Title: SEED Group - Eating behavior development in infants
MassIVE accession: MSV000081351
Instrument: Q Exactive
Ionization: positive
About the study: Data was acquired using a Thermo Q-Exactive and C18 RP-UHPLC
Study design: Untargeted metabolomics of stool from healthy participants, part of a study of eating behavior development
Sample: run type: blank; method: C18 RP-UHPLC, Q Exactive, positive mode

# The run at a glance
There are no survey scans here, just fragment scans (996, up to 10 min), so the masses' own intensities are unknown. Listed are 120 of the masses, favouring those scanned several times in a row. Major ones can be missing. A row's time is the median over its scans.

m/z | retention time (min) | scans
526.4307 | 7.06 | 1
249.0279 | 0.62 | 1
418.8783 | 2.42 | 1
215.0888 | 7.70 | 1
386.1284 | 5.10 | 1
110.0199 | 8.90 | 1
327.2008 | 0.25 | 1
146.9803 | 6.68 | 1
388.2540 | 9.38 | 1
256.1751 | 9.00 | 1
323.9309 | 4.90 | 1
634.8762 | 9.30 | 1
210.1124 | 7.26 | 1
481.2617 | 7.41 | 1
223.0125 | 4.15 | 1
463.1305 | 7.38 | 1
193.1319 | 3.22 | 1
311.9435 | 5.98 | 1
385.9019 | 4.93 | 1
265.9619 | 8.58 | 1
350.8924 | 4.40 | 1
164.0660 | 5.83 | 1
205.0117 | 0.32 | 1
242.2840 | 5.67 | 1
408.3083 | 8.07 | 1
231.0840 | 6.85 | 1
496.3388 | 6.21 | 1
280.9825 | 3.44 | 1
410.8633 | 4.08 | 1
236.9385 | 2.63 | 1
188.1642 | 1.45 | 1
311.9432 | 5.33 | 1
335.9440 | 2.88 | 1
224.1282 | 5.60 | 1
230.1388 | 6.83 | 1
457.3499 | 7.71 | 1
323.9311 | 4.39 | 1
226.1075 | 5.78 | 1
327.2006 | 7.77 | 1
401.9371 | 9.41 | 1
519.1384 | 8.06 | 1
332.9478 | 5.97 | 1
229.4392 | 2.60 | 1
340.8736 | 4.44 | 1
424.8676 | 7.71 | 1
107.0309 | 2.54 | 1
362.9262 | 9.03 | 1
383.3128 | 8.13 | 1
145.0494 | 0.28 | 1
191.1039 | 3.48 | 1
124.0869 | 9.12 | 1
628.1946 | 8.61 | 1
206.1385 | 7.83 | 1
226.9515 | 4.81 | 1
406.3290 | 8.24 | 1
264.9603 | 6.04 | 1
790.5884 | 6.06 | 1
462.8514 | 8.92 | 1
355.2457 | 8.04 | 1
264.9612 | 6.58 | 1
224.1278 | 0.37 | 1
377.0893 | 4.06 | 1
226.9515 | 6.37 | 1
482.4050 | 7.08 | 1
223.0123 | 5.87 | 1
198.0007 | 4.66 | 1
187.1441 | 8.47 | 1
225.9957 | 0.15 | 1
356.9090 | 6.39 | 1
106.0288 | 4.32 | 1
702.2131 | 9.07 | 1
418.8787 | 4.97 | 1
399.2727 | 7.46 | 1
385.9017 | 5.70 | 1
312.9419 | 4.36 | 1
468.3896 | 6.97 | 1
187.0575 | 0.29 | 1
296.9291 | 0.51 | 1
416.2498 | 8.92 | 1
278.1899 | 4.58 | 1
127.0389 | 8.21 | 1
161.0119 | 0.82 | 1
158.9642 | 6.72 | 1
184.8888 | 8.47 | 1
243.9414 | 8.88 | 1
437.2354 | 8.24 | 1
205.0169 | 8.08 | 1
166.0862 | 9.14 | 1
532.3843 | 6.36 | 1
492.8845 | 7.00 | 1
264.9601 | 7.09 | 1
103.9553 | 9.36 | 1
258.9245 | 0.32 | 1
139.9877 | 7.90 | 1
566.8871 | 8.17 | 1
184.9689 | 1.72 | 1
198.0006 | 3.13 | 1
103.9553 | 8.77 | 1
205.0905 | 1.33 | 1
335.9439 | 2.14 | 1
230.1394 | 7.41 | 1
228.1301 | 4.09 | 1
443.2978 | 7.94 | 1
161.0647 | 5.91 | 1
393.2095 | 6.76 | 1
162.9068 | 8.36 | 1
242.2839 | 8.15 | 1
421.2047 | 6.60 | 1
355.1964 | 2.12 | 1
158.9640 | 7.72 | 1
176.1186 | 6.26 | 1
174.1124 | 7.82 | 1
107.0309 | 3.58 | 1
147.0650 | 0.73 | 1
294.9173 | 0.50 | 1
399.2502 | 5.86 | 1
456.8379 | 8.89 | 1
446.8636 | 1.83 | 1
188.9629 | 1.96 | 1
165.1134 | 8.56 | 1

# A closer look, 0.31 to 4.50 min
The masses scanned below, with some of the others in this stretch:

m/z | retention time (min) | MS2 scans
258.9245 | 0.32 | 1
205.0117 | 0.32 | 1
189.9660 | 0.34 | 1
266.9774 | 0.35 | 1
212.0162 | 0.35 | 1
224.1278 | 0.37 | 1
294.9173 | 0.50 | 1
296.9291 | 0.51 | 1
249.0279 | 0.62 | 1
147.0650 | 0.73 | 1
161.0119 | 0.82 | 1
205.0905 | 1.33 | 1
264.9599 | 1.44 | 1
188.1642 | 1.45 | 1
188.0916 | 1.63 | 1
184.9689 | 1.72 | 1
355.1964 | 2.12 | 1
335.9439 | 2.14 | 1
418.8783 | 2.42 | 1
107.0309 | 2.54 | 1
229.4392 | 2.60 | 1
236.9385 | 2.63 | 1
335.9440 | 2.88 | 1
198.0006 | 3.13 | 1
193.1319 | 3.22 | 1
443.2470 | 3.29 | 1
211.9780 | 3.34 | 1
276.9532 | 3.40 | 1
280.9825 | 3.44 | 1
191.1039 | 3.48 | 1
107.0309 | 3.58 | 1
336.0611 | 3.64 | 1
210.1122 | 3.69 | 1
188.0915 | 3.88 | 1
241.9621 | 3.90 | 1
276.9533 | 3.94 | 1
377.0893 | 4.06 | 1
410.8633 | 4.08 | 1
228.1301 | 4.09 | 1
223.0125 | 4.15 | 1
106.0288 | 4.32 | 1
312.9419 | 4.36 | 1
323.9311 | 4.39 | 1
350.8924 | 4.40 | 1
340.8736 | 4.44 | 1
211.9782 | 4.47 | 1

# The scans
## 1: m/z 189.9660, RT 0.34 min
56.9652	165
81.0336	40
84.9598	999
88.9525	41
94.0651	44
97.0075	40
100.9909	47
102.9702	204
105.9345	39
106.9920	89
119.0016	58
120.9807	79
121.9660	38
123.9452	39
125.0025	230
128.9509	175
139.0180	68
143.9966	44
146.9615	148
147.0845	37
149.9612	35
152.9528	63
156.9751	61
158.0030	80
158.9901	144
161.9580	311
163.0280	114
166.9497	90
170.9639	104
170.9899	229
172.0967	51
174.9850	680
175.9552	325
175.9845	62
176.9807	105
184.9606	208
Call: Likely inorganic or metal-containing ion.

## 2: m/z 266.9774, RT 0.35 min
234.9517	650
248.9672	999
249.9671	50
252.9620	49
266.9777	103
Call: Likely inorganic or metal-containing ion.

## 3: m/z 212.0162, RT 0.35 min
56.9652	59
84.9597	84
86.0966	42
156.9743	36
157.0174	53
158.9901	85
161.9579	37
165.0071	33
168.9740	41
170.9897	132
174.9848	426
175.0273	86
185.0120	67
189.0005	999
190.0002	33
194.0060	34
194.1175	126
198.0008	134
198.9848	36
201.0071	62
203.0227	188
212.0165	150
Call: Likely calcium adduct ion: CaC6H10N3OS+.

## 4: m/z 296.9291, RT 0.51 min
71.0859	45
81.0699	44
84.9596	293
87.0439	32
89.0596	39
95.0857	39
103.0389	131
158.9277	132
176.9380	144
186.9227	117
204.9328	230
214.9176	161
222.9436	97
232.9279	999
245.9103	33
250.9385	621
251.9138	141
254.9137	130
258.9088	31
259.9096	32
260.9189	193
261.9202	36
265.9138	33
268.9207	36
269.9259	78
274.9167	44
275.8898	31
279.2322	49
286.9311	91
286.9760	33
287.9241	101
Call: Likely inorganic or metal-containing ion.

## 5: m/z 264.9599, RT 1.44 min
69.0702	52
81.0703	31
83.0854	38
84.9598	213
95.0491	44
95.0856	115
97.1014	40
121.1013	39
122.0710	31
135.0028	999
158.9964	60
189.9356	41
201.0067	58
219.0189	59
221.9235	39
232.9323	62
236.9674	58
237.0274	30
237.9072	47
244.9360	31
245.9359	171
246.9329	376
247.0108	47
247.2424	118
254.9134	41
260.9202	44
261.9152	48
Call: Unassigned.

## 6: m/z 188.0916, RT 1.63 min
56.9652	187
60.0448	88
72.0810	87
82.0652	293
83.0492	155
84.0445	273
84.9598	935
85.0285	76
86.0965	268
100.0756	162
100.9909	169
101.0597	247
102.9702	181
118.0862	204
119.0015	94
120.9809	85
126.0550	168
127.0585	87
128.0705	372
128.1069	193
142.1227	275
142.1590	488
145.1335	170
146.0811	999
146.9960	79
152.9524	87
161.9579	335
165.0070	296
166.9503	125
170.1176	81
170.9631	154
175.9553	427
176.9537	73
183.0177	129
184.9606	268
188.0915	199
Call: Tentative composition C8H14NO4+. Much of the strong signal is not assigned to this ion.

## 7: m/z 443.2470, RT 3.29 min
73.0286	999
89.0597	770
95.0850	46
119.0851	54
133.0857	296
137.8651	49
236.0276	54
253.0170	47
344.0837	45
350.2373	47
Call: C19H39O11+; most likely C19H38O11 as [M+H]+. No structure assigned.
Fragment ions: 73.0286: C3H5O2+; 89.0597: C4H9O2+; 95.0850: C7H11+; 119.0851: C9H11+; 133.0857: C6H13O3+
Candidates for C19H38O11 [M+H]+, with the chance of each: O=COCCOCCOCCOCCOCCOCCOCCOCCOCCO (in silico) (0.17); O=C(O)CCOCCOCCOCCOCCOCCOCCOCCOCCO (0.05); not listed (0.78)

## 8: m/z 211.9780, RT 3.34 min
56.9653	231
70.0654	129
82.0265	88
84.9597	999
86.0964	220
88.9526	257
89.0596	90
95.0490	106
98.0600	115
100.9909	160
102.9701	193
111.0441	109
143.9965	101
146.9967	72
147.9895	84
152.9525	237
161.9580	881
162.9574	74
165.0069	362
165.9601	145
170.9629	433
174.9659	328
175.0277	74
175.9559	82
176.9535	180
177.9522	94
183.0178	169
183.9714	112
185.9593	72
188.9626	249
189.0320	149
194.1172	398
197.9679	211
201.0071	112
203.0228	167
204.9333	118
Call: No confident match or formula.

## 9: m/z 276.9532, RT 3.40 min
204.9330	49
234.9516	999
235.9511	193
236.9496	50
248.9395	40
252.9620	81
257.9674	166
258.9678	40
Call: Likely inorganic or metal-containing ion.

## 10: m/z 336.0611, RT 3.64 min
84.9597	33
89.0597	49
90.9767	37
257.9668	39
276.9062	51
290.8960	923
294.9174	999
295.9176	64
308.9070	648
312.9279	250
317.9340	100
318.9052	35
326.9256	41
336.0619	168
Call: Likely inorganic or metal-containing ion.

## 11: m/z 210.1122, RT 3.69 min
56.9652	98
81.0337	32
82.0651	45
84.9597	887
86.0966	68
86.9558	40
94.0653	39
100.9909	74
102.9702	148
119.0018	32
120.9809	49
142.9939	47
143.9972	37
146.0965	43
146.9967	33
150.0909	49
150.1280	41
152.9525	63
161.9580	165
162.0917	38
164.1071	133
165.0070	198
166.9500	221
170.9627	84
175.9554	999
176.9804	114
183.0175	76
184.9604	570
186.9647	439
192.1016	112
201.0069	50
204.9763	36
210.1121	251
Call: Tentative composition C11H16NO3+. Much of the strong signal is not assigned to this ion.

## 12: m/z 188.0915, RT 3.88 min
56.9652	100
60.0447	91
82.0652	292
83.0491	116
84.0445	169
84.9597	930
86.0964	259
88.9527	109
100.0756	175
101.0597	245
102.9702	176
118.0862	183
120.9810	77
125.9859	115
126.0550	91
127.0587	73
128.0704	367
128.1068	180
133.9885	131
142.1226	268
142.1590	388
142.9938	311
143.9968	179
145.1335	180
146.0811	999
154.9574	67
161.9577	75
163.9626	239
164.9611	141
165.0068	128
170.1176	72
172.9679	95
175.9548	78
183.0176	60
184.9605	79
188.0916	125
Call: Tentative composition C8H14NO4+.

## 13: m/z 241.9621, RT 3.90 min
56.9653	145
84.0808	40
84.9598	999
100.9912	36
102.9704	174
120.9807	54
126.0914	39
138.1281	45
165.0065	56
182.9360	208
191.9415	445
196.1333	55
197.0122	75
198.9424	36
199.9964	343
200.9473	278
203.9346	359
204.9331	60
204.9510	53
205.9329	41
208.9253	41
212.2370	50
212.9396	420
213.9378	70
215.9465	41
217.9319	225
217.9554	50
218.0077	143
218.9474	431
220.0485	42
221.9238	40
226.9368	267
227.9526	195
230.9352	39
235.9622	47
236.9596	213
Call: Likely inorganic or metal-containing ion.

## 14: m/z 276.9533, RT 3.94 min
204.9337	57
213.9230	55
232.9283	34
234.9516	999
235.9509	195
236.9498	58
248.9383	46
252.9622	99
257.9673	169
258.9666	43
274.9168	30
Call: Likely inorganic or metal-containing ion.

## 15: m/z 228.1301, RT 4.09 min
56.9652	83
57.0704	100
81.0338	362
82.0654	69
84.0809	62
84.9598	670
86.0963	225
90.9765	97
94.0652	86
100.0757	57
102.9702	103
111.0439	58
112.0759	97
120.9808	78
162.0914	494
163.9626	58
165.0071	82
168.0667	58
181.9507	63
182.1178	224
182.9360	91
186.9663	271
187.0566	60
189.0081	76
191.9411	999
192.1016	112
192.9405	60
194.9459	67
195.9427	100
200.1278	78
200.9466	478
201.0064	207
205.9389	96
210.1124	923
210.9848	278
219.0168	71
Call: By mass alone: 100.0757 C5H10NO+, 86.0963 C5H12N+, 84.0809 C5H10N+. Commonly read as 86.0963 (leucine or isoleucine immonium), though other structures fit.

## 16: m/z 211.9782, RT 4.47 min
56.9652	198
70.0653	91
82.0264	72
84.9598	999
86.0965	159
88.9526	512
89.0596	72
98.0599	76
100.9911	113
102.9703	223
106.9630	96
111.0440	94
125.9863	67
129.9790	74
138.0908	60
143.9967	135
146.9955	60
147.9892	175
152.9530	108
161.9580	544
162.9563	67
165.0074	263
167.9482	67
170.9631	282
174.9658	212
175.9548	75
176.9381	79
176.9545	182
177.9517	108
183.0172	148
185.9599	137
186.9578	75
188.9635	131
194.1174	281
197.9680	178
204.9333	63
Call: Not annotated.

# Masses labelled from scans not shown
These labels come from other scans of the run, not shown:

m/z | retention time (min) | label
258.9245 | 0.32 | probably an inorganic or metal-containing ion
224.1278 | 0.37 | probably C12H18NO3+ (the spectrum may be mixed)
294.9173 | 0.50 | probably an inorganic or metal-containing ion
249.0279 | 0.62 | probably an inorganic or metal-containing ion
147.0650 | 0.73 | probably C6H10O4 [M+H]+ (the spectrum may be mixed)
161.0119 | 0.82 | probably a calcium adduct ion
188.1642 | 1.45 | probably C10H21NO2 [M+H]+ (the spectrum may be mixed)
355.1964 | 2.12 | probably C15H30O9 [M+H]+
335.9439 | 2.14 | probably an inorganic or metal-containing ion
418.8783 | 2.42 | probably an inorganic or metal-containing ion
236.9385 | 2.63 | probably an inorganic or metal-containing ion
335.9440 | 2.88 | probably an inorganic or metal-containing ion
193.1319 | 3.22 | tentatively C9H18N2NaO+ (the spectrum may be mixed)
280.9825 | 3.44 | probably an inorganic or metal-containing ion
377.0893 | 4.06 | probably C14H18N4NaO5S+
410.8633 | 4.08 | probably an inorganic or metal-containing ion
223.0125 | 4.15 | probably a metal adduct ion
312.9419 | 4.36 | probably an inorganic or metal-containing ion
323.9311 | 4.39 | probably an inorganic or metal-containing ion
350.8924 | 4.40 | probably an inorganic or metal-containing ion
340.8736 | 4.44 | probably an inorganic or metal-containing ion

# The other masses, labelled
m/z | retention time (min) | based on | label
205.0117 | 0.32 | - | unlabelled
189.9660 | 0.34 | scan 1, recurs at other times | probably an inorganic or metal-containing ion (perhaps background, or a peak's tail)
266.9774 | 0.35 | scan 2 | probably an inorganic or metal-containing ion
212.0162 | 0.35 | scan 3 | probably a calcium adduct ion
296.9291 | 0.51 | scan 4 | probably an inorganic or metal-containing ion
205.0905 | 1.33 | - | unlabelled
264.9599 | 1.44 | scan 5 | unlabelled
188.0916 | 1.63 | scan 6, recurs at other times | tentatively C8H14NO4+ (the spectrum may be mixed) (perhaps background, or a peak's tail)
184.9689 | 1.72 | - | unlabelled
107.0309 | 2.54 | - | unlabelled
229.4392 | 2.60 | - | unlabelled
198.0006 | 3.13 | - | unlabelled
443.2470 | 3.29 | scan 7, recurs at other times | probably C19H38O11 [M+H]+ (perhaps background, or a peak's tail)
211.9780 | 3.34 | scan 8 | unlabelled
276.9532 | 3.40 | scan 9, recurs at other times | probably an inorganic or metal-containing ion (perhaps background, or a peak's tail)
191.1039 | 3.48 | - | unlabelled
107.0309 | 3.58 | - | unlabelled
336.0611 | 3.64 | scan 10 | probably an inorganic or metal-containing ion
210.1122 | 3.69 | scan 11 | tentatively C11H16NO3+ (the spectrum may be mixed)
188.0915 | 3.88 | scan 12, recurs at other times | tentatively C8H14NO4+ (perhaps background, or a peak's tail)
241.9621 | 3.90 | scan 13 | probably an inorganic or metal-containing ion
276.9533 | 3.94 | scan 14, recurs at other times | probably an inorganic or metal-containing ion (perhaps background, or a peak's tail)
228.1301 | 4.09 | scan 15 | unlabelled
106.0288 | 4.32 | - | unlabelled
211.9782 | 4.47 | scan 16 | unlabelled